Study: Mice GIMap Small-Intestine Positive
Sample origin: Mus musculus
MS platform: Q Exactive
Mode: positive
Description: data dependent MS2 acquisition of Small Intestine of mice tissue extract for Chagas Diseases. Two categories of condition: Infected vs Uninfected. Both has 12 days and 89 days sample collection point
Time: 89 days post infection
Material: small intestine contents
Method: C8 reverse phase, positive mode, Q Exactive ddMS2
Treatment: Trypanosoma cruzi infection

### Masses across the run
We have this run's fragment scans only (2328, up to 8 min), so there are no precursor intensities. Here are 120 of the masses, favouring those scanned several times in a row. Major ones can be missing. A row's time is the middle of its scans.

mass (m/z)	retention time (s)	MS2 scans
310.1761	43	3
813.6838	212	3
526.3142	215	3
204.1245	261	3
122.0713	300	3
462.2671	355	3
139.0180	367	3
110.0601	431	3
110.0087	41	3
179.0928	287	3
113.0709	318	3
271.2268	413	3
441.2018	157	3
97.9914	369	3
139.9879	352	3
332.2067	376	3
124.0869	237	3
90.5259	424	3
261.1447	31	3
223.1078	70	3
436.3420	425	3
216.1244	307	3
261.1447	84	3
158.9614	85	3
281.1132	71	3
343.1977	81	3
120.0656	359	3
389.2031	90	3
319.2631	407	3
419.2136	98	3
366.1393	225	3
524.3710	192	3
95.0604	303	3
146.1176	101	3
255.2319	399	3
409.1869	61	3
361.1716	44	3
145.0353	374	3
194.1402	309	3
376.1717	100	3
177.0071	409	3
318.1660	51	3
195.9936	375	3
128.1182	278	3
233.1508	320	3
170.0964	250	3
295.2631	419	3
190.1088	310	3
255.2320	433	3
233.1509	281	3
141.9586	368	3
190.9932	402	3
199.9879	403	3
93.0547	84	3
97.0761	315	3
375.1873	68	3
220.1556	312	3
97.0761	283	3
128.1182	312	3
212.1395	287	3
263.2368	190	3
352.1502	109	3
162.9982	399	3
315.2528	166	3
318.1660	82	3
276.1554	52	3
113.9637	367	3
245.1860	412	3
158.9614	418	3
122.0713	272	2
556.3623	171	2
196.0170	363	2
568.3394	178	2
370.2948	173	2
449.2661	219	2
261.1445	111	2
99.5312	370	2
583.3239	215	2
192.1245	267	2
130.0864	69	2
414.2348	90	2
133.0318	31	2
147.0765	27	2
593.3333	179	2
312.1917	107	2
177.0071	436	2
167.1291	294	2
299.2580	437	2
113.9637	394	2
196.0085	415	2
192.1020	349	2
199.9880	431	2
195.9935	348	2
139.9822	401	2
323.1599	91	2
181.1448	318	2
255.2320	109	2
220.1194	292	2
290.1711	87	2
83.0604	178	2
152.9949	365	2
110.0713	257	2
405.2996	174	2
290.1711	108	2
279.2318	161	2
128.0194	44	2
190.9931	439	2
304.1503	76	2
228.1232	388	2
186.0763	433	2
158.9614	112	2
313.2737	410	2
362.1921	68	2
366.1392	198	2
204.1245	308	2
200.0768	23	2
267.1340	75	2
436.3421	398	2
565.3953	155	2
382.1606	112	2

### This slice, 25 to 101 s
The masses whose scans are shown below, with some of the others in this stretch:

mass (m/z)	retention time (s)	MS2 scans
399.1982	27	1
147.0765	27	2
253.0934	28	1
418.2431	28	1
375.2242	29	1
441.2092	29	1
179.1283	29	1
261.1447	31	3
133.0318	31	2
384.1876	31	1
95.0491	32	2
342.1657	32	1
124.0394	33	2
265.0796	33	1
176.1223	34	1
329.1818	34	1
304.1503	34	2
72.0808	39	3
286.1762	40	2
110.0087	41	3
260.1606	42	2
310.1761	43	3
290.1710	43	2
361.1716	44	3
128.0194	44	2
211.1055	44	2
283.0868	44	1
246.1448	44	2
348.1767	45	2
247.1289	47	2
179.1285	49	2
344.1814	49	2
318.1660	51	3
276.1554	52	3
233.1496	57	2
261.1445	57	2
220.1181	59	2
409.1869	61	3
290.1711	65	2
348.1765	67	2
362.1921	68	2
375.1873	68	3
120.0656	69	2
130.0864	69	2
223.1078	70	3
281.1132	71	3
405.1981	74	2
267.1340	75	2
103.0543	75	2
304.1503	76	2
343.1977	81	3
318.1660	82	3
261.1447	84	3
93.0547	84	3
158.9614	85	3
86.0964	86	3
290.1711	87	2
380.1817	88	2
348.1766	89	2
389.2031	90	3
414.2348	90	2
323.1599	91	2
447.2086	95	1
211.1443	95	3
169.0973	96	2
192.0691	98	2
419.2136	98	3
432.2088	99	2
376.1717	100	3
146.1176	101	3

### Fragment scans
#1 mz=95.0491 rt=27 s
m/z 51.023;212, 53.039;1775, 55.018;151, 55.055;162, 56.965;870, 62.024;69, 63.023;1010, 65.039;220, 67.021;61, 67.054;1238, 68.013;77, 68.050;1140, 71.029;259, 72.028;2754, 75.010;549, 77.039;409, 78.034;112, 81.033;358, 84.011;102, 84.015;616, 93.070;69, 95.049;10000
Composition C6H7O+; not identified further. A better scan would help confirm this.

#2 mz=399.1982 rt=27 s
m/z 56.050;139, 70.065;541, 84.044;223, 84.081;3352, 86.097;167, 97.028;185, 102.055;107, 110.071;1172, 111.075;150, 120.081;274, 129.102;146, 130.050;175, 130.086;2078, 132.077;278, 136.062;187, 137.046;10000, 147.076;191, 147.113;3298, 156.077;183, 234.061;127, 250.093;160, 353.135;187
Formula candidates: C16H27N6O6+, score 0.21. Fragments with one fitting formula: 147.113 C6H15N2O2+, 137.046 C5H5N4O+, 130.086 C6H12NO2+, 110.071 C5H8N3+, 84.081 C5H10N+, 70.065 C4H8N+.

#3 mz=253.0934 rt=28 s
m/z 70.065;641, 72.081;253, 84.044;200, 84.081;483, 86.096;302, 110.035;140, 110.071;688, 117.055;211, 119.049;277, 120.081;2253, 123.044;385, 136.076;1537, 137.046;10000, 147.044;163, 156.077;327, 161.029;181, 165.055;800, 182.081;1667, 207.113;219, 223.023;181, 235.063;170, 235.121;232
[M+H]+ of C10H12N4O4, probably Deoxyinosine, O=c1[nH]cnc2c1ncn2C1CC(O)C(CO)O1. (p = 0.75). Class: Purine nucleosides.
Fragment ions:
  m/z 70.065 C4H8N+
  m/z 84.081 C5H10N+
  m/z 110.071 C5H8N3+
  m/z 120.081 C8H10N+
  m/z 136.076 C8H10NO+
  m/z 137.046 C5H5N4O+ from *n1cnc2c(=O)[nH]cnc21
  m/z 182.081 C9H12NO3+
Chance of each structure for C10H12N4O4 [M+H]+:
  Deoxyinosine, O=c1[nH]cnc2c1ncn2C1CC(O)C(CO)O1 75%
  something else 25%

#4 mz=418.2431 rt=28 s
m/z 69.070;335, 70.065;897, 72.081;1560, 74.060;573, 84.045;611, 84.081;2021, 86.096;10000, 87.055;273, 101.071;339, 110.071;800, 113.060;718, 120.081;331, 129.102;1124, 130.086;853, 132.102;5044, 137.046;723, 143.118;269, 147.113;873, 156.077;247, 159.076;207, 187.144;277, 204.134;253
Best ion formula, uncertain: C20H36NO8+. (p = 0.57).
Fragment ions:
  m/z 70.065 C4H8N+
  m/z 72.081 C4H10N+
  m/z 74.060 C3H8NO+
  m/z 84.045 C4H6NO+
  m/z 84.081 C5H10N+
  m/z 86.096 C5H12N+
  m/z 113.060 C6H9O2+
  m/z 130.086 C6H12NO2+
  m/z 132.102 C6H14NO2+

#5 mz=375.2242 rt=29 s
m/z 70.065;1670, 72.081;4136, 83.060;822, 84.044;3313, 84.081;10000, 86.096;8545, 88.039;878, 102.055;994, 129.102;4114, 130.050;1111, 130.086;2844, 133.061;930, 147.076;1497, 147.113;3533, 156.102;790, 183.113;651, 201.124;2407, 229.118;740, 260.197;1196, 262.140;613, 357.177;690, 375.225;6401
Likely formula C16H30N4O6 ([M+H]+, ion C16H31N4O6+). (p = 0.89). Class: Polypeptides.
Fragment ions:
  m/z 70.065 C4H8N+
  m/z 72.081 C4H10N+
  m/z 83.060 C4H7N2+
  m/z 84.044 C4H6NO+
  m/z 84.081 C5H10N+
  m/z 86.096 C5H12N+
  m/z 88.039 C3H6NO2+
  m/z 102.055 C4H8NO2+
  m/z 129.102 C6H13N2O+
  m/z 130.050 C5H8NO3+
  m/z 130.086 C6H12NO2+
  m/z 133.061 C4H9N2O3+
  m/z 147.076 C5H11N2O3+
  m/z 147.113 C6H15N2O2+
  m/z 156.102 C8H14NO2+
  m/z 183.113 C9H15N2O2+
  m/z 201.124 C9H17N2O3+
  m/z 229.118 C10H17N2O4+
  m/z 260.197 C12H26N3O3+
  m/z 262.140 C10H20N3O5+
  m/z 375.225 C16H31N4O6+ (precursor)
Chance of each structure for C16H30N4O6 [M+H]+:
  aspartylleucyllysine, CC(C)CC(NC(=O)C(N)CC(=O)O)C(=O)NC(CCCCN)C(=O)O 27%
  aspartylisoleucyllysine, CCC(C)C(NC(=O)C(N)CC(=O)O)C(=O)NC(CCCCN)C(=O)O 6%
  leucylaspartyllysine, CC(C)CC(N)C(=O)NC(CC(=O)O)C(=O)NC(CCCCN)C(=O)O 4%
  something else 63%

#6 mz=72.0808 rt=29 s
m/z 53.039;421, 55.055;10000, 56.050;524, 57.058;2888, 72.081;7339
Composition C4H10N+; not identified further. Possibly formed in the source. (p = 1.00).
Fragment ions:
  m/z 55.055 C4H7+
  m/z 56.050 C3H6N+
  m/z 72.081 C4H10N+ (precursor)

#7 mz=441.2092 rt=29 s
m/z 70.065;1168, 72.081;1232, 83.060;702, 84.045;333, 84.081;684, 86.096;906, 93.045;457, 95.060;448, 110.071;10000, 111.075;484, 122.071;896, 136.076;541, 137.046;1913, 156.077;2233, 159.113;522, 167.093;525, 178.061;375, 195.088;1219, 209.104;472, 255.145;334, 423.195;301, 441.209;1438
Likely formula C18H28N6O7 ([M+H]+, ion C18H29N6O7+). A better scan would help confirm this. (p = 0.81).
Fragment ions:
  m/z 70.065 C4H8N+
  m/z 72.081 C4H10N+
  m/z 83.060 C4H7N2+
  m/z 84.081 C5H10N+
  m/z 86.096 C5H12N+
  m/z 93.045 C5H5N2+
  m/z 95.060 C5H7N2+
  m/z 110.071 C5H8N3+
  m/z 122.071 C6H8N3+
  m/z 136.076 C8H10NO+
  m/z 137.046 C5H5N4O+
  m/z 156.077 C6H10N3O2+
  m/z 159.113 C7H15N2O2+
  m/z 167.093 C7H11N4O+
  m/z 195.088 C8H11N4O2+
  m/z 209.104 C9H13N4O2+
  m/z 441.209 C18H29N6O7+ (precursor)
Chance of each structure for C18H28N6O7 [M+H]+:
  CC(C)CC(NC(=O)C(Cc1cnc[nH]1)NC(=O)CN)C(=O)NC(CC(=O)O)C(=O)O (in silico) 6%
  CCC(C)C(NC(=O)C(Cc1cnc[nH]1)NC(=O)CN)C(=O)NC(CC(=O)O)C(=O)O (in silico) 4%
  something else 90%

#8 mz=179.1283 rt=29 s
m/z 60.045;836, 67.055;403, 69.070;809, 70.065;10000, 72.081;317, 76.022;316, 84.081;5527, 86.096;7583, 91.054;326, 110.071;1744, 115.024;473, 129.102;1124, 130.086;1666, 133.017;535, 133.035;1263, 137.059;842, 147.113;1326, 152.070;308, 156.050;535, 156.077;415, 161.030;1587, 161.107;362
Best ion formula, uncertain: C9H15N4+. This spectrum alone may not be enough to confirm it. (p = 0.72).
Fragment ions:
  m/z 67.055 C5H7+
  m/z 69.070 C5H9+
  m/z 70.065 C4H8N+
  m/z 84.081 C5H10N+
  m/z 86.096 C5H12N+
  m/z 110.071 C5H8N3+

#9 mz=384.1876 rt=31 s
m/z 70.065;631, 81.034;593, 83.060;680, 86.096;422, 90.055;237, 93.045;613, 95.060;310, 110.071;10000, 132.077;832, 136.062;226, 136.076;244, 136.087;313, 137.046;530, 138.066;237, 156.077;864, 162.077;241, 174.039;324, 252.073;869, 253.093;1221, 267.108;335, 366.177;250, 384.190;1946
[M+H]+ of C16H25N5O6; a weak lead is CC(C)CC(NC(=O)C(Cc1cnc[nH]1)NC(=O)C(N)CC(=O)O)C(=O)O or something close to it. (p = 0.51).
Fragment ions:
  m/z 70.065 C4H8N+
  m/z 81.034 C5H5O+
  m/z 83.060 C4H7N2+
  m/z 86.096 C5H12N+
  m/z 93.045 C5H5N2+
  m/z 110.071 C5H8N3+
  m/z 132.077 C4H10N3O2+
  m/z 137.046 C5H5N4O+
  m/z 156.077 C6H10N3O2+
  m/z 252.073 C9H10N5O4+
  m/z 253.093 C10H13N4O4+
  m/z 384.190 C16H26N5O6+ (precursor)

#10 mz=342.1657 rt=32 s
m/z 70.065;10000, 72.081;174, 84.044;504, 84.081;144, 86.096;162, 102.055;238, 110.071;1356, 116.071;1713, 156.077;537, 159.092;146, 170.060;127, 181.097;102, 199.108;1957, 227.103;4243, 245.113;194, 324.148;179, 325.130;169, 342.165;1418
[M+H]+ of C15H23N3O6; probably Pro-Glu-Pro, O=C(O)CCC(NC(=O)C1CCCN1)C(=O)N1CCCC1C(=O)O or a near isomer. (p = 0.73). Class: Polypeptides.
Fragment ions:
  m/z 70.065 C4H8N+
  m/z 84.044 C4H6NO+
  m/z 110.071 C5H8N3+
  m/z 116.071 C5H10NO2+
  m/z 156.077 C6H10N3O2+
  m/z 199.108 C9H15N2O3+
  m/z 227.103 C10H15N2O4+
  m/z 342.165 C15H24N3O6+ (precursor)

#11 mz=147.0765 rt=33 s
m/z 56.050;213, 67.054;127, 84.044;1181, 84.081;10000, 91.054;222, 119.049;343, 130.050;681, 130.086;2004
Composition C5H11N2O3+; not identified further.

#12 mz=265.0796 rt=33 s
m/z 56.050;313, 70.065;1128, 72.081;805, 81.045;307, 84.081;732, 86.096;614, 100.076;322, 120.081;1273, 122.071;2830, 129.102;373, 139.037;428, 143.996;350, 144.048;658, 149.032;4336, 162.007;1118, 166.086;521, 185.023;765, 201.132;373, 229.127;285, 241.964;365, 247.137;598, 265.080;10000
[M+Na]+ of C10H14N2O5; a weak lead is Thymidine, Cc1cn(C2CC(O)C(CO)O2)c(=O)[nH]c1=O or something close to it. (p = 0.64). Class: Pyrimidine nucleosides.
Fragment ions:
  m/z 56.050 C3H6N+
  m/z 70.065 C4H8N+
  m/z 72.081 C4H10N+
  m/z 81.045 C4H5N2+
  m/z 84.081 C5H10N+
  m/z 86.096 C5H12N+
  m/z 100.076 C5H10NO+
  m/z 120.081 C8H10N+
  m/z 129.102 C6H13N2O+
  m/z 139.037 C5H8NaO3+
  m/z 149.032 C5H6N2NaO2+
  m/z 166.086 C9H12NO2+
  m/z 265.080 C10H14N2NaO5+ (precursor)
Chance of each structure for C10H14N2O5 [M+Na]+:
  Thymidine, Cc1cn(C2CC(O)C(CO)O2)c(=O)[nH]c1=O 31%
  Cc1cn(C2OCC(O)C2CO)c(=O)nc1O 7%
  5-Methyl-3-deoxyuridine, Cc1cn(C2OC(CO)CC2O)c(=O)[nH]c1=O 3%
  something else 59%

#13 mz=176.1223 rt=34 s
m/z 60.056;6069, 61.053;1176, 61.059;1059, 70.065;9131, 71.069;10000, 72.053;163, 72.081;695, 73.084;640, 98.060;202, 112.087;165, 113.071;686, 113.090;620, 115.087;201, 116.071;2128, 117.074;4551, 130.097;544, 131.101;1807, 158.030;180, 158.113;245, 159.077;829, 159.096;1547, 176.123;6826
Composition C6H15N4O2+; not identified further. What was isolated is the M+1 isotope of that ion.

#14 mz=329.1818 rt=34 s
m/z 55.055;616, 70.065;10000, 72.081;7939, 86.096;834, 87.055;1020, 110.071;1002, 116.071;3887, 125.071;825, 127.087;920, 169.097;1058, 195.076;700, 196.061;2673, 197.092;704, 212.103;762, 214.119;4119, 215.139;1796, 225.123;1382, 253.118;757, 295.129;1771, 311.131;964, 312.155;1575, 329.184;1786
[M+H]+ of C14H24N4O5; a weak lead is Val-Asn-Pro, CC(C)C(N)C(=O)NC(CC(N)=O)C(=O)N1CCCC1C(=O)O or something close to it. (p = 0.66).
Fragment ions:
  m/z 55.055 C4H7+
  m/z 70.065 C4H8N+
  m/z 72.081 C4H10N+
  m/z 86.096 C5H12N+
  m/z 87.055 C3H7N2O+
  m/z 110.071 C5H8N3+
  m/z 116.071 C5H10NO2+
  m/z 125.071 C6H9N2O+
  m/z 127.087 C6H11N2O+
  m/z 169.097 C8H13N2O2+
  m/z 195.076 C9H11N2O3+
  m/z 196.061 C9H10NO4+
  m/z 197.092 C9H13N2O3+
  m/z 212.103 C9H14N3O3+
  m/z 214.119 C9H16N3O3+
  m/z 215.139 C10H19N2O3+
  m/z 225.123 C11H17N2O3+
  m/z 253.118 C12H17N2O4+
  m/z 312.155 C14H22N3O5+
  m/z 329.184 C14H25N4O5+ (precursor)

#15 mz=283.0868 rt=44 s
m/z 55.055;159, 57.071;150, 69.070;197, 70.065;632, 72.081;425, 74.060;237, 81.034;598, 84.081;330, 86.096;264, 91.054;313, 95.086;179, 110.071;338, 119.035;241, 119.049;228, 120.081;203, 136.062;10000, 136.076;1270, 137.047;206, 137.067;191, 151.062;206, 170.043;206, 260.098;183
Fragments with one fitting formula: 136.076 C8H10NO+, 81.034 C5H5O+, 70.065 C4H8N+.

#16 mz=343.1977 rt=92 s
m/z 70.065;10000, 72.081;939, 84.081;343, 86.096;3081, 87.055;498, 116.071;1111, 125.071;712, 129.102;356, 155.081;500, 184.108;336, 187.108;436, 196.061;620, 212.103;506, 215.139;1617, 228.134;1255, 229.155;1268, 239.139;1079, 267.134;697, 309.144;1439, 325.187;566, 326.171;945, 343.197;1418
Likely formula C15H26N4O5 ([M+H]+, ion C15H27N4O5+). (p = 0.97). Class: Carboxylic acids and derivatives.
Fragment ions:
  m/z 70.065 C4H8N+
  m/z 72.081 C4H10N+
  m/z 86.096 C5H12N+
  m/z 87.055 C3H7N2O+
  m/z 116.071 C5H10NO2+
  m/z 125.071 C6H9N2O+
  m/z 155.081 C7H11N2O2+
  m/z 187.108 C8H15N2O3+
  m/z 196.061 C9H10NO4+
  m/z 212.103 C9H14N3O3+
  m/z 215.139 C10H19N2O3+
  m/z 228.134 C10H18N3O3+
  m/z 229.155 C11H21N2O3+
  m/z 239.139 C12H19N2O3+
  m/z 267.134 C13H19N2O4+
  m/z 325.187 C15H25N4O4+
  m/z 326.171 C15H24N3O5+
  m/z 343.197 C15H27N4O5+ (precursor)
Chance of each structure for C15H26N4O5 [M+H]+:
  Asn-Ile-Pro, CCC(C)C(NC(=O)C(N)CC(N)=O)C(=O)N1CCCC1C(=O)O 12%
  Asn-Leu-Pro, CC(C)CC(NC(=O)C(N)CC(N)=O)C(=O)N1CCCC1C(=O)O 5%
  something else 83%

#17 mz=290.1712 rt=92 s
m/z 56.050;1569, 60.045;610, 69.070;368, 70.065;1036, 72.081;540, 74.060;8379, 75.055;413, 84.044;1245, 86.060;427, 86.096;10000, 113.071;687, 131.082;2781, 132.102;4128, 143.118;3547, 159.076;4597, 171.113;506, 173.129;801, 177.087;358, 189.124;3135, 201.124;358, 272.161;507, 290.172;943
Likely formula C12H23N3O5 ([M+H]+, ion C12H24N3O5+). (p = 0.99). Class: Carboxylic acids and derivatives.
Fragment ions:
  m/z 56.050 C3H6N+
  m/z 60.045 C2H6NO+
  m/z 70.065 C4H8N+
  m/z 72.081 C4H10N+
  m/z 74.060 C3H8NO+
  m/z 75.055 C2H7N2O+
  m/z 84.044 C4H6NO+
  m/z 86.060 C4H8NO+
  m/z 86.096 C5H12N+
  m/z 113.071 C5H9N2O+
  m/z 131.082 C5H11N2O2+
  m/z 132.102 C6H14NO2+
  m/z 143.118 C7H15N2O+
  m/z 159.076 C6H11N2O3+
  m/z 171.113 C8H15N2O2+
  m/z 173.129 C8H17N2O2+
  m/z 189.124 C8H17N2O3+
  m/z 272.161 C12H22N3O4+
  m/z 290.172 C12H24N3O5+ (precursor)
Chance of each structure for C12H23N3O5 [M+H]+:
  Thr-Gly-Leu, CC(C)CC(NC(=O)CNC(=O)C(N)C(C)O)C(=O)O 29%
  Thr-Gly-Ile, CCC(C)C(NC(=O)CNC(=O)C(N)C(C)O)C(=O)O 13%
  something else 58%

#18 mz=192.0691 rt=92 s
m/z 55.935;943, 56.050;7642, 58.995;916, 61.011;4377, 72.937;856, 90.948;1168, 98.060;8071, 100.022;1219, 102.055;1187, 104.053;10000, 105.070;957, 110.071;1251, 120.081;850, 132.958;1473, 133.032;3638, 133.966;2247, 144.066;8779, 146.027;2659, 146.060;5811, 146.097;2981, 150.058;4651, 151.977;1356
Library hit: N-acetyl-dl-methionine; C7H13NO3S; [M+H]+; CSCCC(NC(C)=O)C(=O)O. Compound class: Organic acids and derivatives / Carboxylic acids and derivatives.
Fragment ions:
  m/z 56.050 C3H6N+
  m/z 58.995 C2H3S+
  m/z 61.011 C2H5S+
  m/z 98.060 C5H8NO+
  m/z 100.022 C4H6NS+
  m/z 102.055 C4H8NO2+
  m/z 104.053 C4H10NS+
  m/z 133.032 C5H9O2S+ from *C(CCSC)C(=O)O
  m/z 144.066 C6H10NO3+
  m/z 146.027 C5H8NO2S+
  m/z 150.058 C5H12NO2S+

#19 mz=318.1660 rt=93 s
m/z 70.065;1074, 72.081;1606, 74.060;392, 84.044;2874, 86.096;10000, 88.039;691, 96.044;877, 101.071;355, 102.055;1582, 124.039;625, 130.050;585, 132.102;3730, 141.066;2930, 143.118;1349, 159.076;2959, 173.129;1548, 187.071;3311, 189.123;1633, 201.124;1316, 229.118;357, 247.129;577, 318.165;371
Likely formula C13H23N3O6 ([M+H]+, ion C13H24N3O6+). (p = 0.96). Class: Carboxylic acids and derivatives.
Fragment ions:
  m/z 70.065 C4H8N+
  m/z 72.081 C4H10N+
  m/z 84.044 C4H6NO+
  m/z 86.096 C5H12N+
  m/z 88.039 C3H6NO2+
  m/z 96.044 C5H6NO+
  m/z 102.055 C4H8NO2+
  m/z 124.039 C6H6NO2+
  m/z 130.050 C5H8NO3+
  m/z 132.102 C6H14NO2+
  m/z 141.066 C6H9N2O2+
  m/z 143.118 C7H15N2O+
  m/z 159.076 C6H11N2O3+
  m/z 173.129 C8H17N2O2+
  m/z 187.071 C7H11N2O4+
  m/z 189.123 C8H17N2O3+
  m/z 201.124 C9H17N2O3+
  m/z 247.129 C10H19N2O5+
  m/z 318.165 C13H24N3O6+ (precursor)
Chance of each structure for C13H23N3O6 [M+H]+:
  Glu-Gly-Leu, CC(C)CC(NC(=O)CNC(=O)C(N)CCC(=O)O)C(=O)O 16%
  Glu-Gly-Ile, CCC(C)C(NC(=O)CNC(=O)C(N)CCC(=O)O)C(=O)O 8%
  something else 76%

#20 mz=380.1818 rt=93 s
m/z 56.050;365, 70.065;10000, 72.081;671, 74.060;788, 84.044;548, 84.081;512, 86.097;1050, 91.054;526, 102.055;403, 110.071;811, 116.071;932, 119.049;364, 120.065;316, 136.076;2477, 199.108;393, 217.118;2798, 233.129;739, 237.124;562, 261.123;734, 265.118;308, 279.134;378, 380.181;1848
Likely formula C18H25N3O6 ([M+H]+, ion C18H26N3O6+). (p = 1.00).
Fragment ions:
  m/z 70.065 C4H8N+
  m/z 72.081 C4H10N+
  m/z 74.060 C3H8NO+
  m/z 84.044 C4H6NO+
  m/z 84.081 C5H10N+
  m/z 86.097 C5H12N+
  m/z 91.054 C7H7+
  m/z 102.055 C4H8NO2+
  m/z 110.071 C5H8N3+
  m/z 116.071 C5H10NO2+
  m/z 136.076 C8H10NO+
  m/z 217.118 C9H17N2O4+
  m/z 233.129 C13H17N2O2+
  m/z 237.124 C12H17N2O3+
  m/z 261.123 C14H17N2O3+
  m/z 380.181 C18H26N3O6+ (precursor)
Chance of each structure for C18H25N3O6 [M+H]+:
  Tyr-Pro-Thr, CC(O)C(NC(=O)C1CCCN1C(=O)C(N)Cc1ccc(O)cc1)C(=O)O 49%
  Thr-Pro-Tyr, CC(O)C(N)C(=O)N1CCCC1C(=O)NC(Cc1ccc(O)cc1)C(=O)O 4%
  something else 47%

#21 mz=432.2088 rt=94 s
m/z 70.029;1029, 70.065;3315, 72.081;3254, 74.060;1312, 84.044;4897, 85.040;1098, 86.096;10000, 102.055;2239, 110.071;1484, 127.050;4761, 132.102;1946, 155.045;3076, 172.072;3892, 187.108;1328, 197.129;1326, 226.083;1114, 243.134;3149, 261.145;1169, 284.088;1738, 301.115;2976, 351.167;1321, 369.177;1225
Likely formula C17H29N5O8 ([M+H]+, ion C17H30N5O8+). (p = 0.99).
Fragment ions:
  m/z 70.029 C3H4NO+
  m/z 70.065 C4H8N+
  m/z 72.081 C4H10N+
  m/z 74.060 C3H8NO+
  m/z 84.044 C4H6NO+
  m/z 85.040 C3H5N2O+
  m/z 86.096 C5H12N+
  m/z 102.055 C4H8NO2+
  m/z 110.071 C5H8N3+
  m/z 127.050 C5H7N2O2+
  m/z 132.102 C6H14NO2+
  m/z 155.045 C6H7N2O3+
  m/z 172.072 C6H10N3O3+
  m/z 187.108 C8H15N2O3+
  m/z 197.129 C10H17N2O2+
  m/z 226.083 C9H12N3O4+
  m/z 243.134 C11H19N2O4+
  m/z 261.145 C11H21N2O5+
  m/z 284.088 C11H14N3O6+
  m/z 301.115 C11H17N4O6+
  m/z 351.167 C16H23N4O5+
  m/z 369.177 C16H25N4O6+
Chance of each structure for C17H29N5O8 [M+H]+:
  CCC(C)C(NC(=O)C(CCC(=O)O)NC(=O)C(CC(N)=O)NC(=O)CN)C(=O)O (in silico) 6%
  CC(C)CC(NC(=O)C(CCC(=O)O)NC(=O)C(CC(N)=O)NC(=O)CN)C(=O)O (in silico) 5%
  something else 89%

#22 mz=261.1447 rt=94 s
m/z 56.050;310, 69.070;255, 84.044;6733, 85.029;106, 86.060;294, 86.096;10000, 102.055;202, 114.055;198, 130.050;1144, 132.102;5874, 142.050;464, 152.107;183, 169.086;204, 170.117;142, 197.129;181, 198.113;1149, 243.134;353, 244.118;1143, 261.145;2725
Level 2: gamma-Glutamylleucine | C11H20N2O5 | [M+H]+ | CC(C)CC(NC(=O)CCC(N)C(=O)O)C(=O)O A positional isomer or stereoisomer could give the same spectrum. Compound class: Organic acids and derivatives > Carboxylic acids and derivatives.
Fragment ions:
  m/z 56.050 C3H6N+
  m/z 84.044 C4H6NO+
  m/z 86.060 C4H8NO+
  m/z 86.096 C5H12N+
  m/z 102.055 C4H8NO2+
  m/z 130.050 C5H8NO3+
  m/z 132.102 C6H14NO2+
  m/z 142.050 C6H8NO3+
  m/z 152.107 C9H14NO+
  m/z 169.086 C9H13O3+
  m/z 170.117 C9H16NO2+
  m/z 198.113 C10H16NO3+
  m/z 243.134 C11H19N2O4+
  m/z 244.118 C11H18NO5+
  m/z 261.145 C11H21N2O5+ (precursor)

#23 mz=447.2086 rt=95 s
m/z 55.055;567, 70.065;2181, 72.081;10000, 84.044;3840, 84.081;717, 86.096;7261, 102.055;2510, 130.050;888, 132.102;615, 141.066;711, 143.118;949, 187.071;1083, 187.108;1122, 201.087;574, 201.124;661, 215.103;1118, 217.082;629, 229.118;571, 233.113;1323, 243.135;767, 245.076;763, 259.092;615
Likely formula C18H30N4O9 ([M+H]+, ion C18H31N4O9+). (p = 0.92). Class: Polypeptides.
Fragment ions:
  m/z 55.055 C4H7+
  m/z 70.065 C4H8N+
  m/z 72.081 C4H10N+
  m/z 84.044 C4H6NO+
  m/z 84.081 C5H10N+
  m/z 86.096 C5H12N+
  m/z 102.055 C4H8NO2+
  m/z 130.050 C5H8NO3+
  m/z 132.102 C6H14NO2+
  m/z 141.066 C6H9N2O2+
  m/z 143.118 C7H15N2O+
  m/z 187.071 C7H11N2O4+
  m/z 187.108 C8H15N2O3+
  m/z 201.087 C8H13N2O4+
  m/z 201.124 C9H17N2O3+
  m/z 215.103 C9H15N2O4+
  m/z 217.082 C8H13N2O5+
  m/z 229.118 C10H17N2O4+
  m/z 233.113 C9H17N2O5+
  m/z 243.135 C11H19N2O4+
  m/z 245.076 C9H13N2O6+

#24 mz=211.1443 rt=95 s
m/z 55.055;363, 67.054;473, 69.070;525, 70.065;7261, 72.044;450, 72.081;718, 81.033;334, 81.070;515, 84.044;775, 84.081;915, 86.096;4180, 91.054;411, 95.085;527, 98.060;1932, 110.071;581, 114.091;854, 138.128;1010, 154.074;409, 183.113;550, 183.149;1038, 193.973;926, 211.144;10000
Level 3: C11H18N2O2 | [M+H]+ | Cyclo(proline-leucine) or isomer | CC(C)CC1NC(=O)C2CCCN2C1=O. Class: Organic acids and derivatives > Carboxylic acids and derivatives.
Fragment ions:
  m/z 70.065 C4H8N+
  m/z 72.044 C3H6NO+
  m/z 86.096 C5H12N+
  m/z 98.060 C5H8NO+
  m/z 114.091 C6H12NO+
  m/z 138.128 C9H16N+
  m/z 183.149 C10H19N2O+
  m/z 211.144 C11H19N2O2+ (precursor)

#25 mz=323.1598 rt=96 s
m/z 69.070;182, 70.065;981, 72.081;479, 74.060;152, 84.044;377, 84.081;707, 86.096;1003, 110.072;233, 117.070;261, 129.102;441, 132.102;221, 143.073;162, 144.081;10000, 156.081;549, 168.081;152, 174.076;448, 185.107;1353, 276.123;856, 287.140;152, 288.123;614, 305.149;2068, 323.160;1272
Likely formula C16H22N2O5 ([M+H]+, ion C16H23N2O5+). (p = 0.94).
Fragment ions:
  m/z 70.065 C4H8N+
  m/z 72.081 C4H10N+
  m/z 84.081 C5H10N+
  m/z 86.096 C5H12N+
  m/z 129.102 C6H13N2O+
  m/z 144.081 C10H10N+
  m/z 156.081 C11H10N+
  m/z 174.076 C7H12NO4+
  m/z 185.107 C12H13N2+
  m/z 276.123 C15H18NO4+
  m/z 288.123 C16H18NO4+
  m/z 305.149 C16H21N2O4+
  m/z 323.160 C16H23N2O5+ (precursor)
Chance of each structure for C16H22N2O5 [M+H]+:
  OCC1OC(O)C(NCCc2c[nH]c3ccccc23)C(O)C1O (in silico) 7%
  NCCc1cn(C2OC(CO)C(O)C(O)C2O)c2ccccc12 6%
  OCC1OC(NCCc2c[nH]c3ccccc23)C(O)C(O)C1O (in silico) 3%
  something else 84%

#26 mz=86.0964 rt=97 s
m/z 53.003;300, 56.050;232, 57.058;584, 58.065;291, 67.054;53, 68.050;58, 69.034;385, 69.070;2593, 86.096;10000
Composition C5H12N+; not identified further. Possibly formed in the source. (p = 1.00).
Fragment ions:
  m/z 56.050 C3H6N+
  m/z 58.065 C3H8N+
  m/z 69.070 C5H9+
  m/z 86.096 C5H12N+ (precursor)

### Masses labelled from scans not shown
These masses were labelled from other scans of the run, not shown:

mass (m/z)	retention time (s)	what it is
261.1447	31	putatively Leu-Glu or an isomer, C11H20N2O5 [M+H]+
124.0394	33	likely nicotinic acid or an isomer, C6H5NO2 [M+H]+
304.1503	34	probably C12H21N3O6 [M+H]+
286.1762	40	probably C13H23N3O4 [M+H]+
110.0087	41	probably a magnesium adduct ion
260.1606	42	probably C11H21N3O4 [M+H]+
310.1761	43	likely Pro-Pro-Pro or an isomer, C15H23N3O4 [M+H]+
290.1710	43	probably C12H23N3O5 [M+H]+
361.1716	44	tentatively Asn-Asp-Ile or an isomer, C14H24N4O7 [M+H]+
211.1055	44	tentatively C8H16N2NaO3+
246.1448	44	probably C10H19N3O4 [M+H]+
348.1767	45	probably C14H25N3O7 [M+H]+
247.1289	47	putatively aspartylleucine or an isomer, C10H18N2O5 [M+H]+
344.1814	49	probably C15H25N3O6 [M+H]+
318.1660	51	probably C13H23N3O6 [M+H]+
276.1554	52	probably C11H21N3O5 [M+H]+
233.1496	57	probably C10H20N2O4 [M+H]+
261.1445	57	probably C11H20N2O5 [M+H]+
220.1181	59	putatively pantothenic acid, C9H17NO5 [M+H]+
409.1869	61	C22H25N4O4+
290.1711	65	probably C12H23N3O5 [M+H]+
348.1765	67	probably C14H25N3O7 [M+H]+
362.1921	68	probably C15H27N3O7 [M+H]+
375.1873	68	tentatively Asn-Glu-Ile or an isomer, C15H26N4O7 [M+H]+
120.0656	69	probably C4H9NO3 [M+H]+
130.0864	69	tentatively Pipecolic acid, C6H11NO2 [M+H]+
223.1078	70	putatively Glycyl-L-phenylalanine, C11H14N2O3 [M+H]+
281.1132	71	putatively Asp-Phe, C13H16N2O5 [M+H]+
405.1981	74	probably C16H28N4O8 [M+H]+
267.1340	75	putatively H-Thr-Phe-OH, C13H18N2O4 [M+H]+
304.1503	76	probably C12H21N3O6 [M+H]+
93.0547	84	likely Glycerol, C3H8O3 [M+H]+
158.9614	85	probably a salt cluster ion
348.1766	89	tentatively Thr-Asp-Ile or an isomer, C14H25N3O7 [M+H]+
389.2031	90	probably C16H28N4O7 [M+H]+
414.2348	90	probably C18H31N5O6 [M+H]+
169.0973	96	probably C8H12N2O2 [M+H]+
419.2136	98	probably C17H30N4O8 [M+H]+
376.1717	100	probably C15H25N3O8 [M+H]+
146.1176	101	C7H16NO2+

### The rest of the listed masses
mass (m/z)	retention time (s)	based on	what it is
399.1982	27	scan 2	no label
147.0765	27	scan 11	probably C5H11N2O3+
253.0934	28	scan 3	likely Deoxyinosine, C10H12N4O4 [M+H]+
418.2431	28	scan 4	tentatively C20H36NO8+
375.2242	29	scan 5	probably C16H30N4O6 [M+H]+
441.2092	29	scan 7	probably C18H28N6O7 [M+H]+
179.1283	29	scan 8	tentatively C9H15N4+
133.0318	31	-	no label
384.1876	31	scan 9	tentatively CC(C)CC(NC(=O)C(Cc1cnc[nH]1)NC(=O)C(N)CC(=O)O)C(=O)O or an isomer, C16H25N5O6 [M+H]+
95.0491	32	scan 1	probably C6H7O+
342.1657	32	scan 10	likely Pro-Glu-Pro or an isomer, C15H23N3O6 [M+H]+
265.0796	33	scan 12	tentatively Thymidine or an isomer, C10H14N2O5 [M+Na]+
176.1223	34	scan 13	perhaps an isotope peak of C6H15N4O2+
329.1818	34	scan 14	tentatively Val-Asn-Pro or an isomer, C14H24N4O5 [M+H]+
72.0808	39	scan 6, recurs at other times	C4H10N+ (perhaps background, or a peak's tail)
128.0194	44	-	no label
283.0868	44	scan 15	no label
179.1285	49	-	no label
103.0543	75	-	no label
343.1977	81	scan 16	probably C15H26N4O5 [M+H]+
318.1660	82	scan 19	probably C13H23N3O6 [M+H]+
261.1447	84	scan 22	putatively gamma-Glutamylleucine or an isomer, C11H20N2O5 [M+H]+
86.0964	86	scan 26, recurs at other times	C5H12N+ (perhaps background, or a peak's tail)
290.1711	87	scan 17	probably C12H23N3O5 [M+H]+
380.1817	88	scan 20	probably C18H25N3O6 [M+H]+
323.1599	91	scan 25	probably C16H22N2O5 [M+H]+
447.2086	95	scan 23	probably C18H30N4O9 [M+H]+
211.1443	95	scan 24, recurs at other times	tentatively Cyclo(proline-leucine) or an isomer, C11H18N2O2 [M+H]+ (perhaps background, or a peak's tail)
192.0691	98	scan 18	putatively N-acetyl-dl-methionine, C7H13NO3S [M+H]+
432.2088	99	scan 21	probably C17H29N5O8 [M+H]+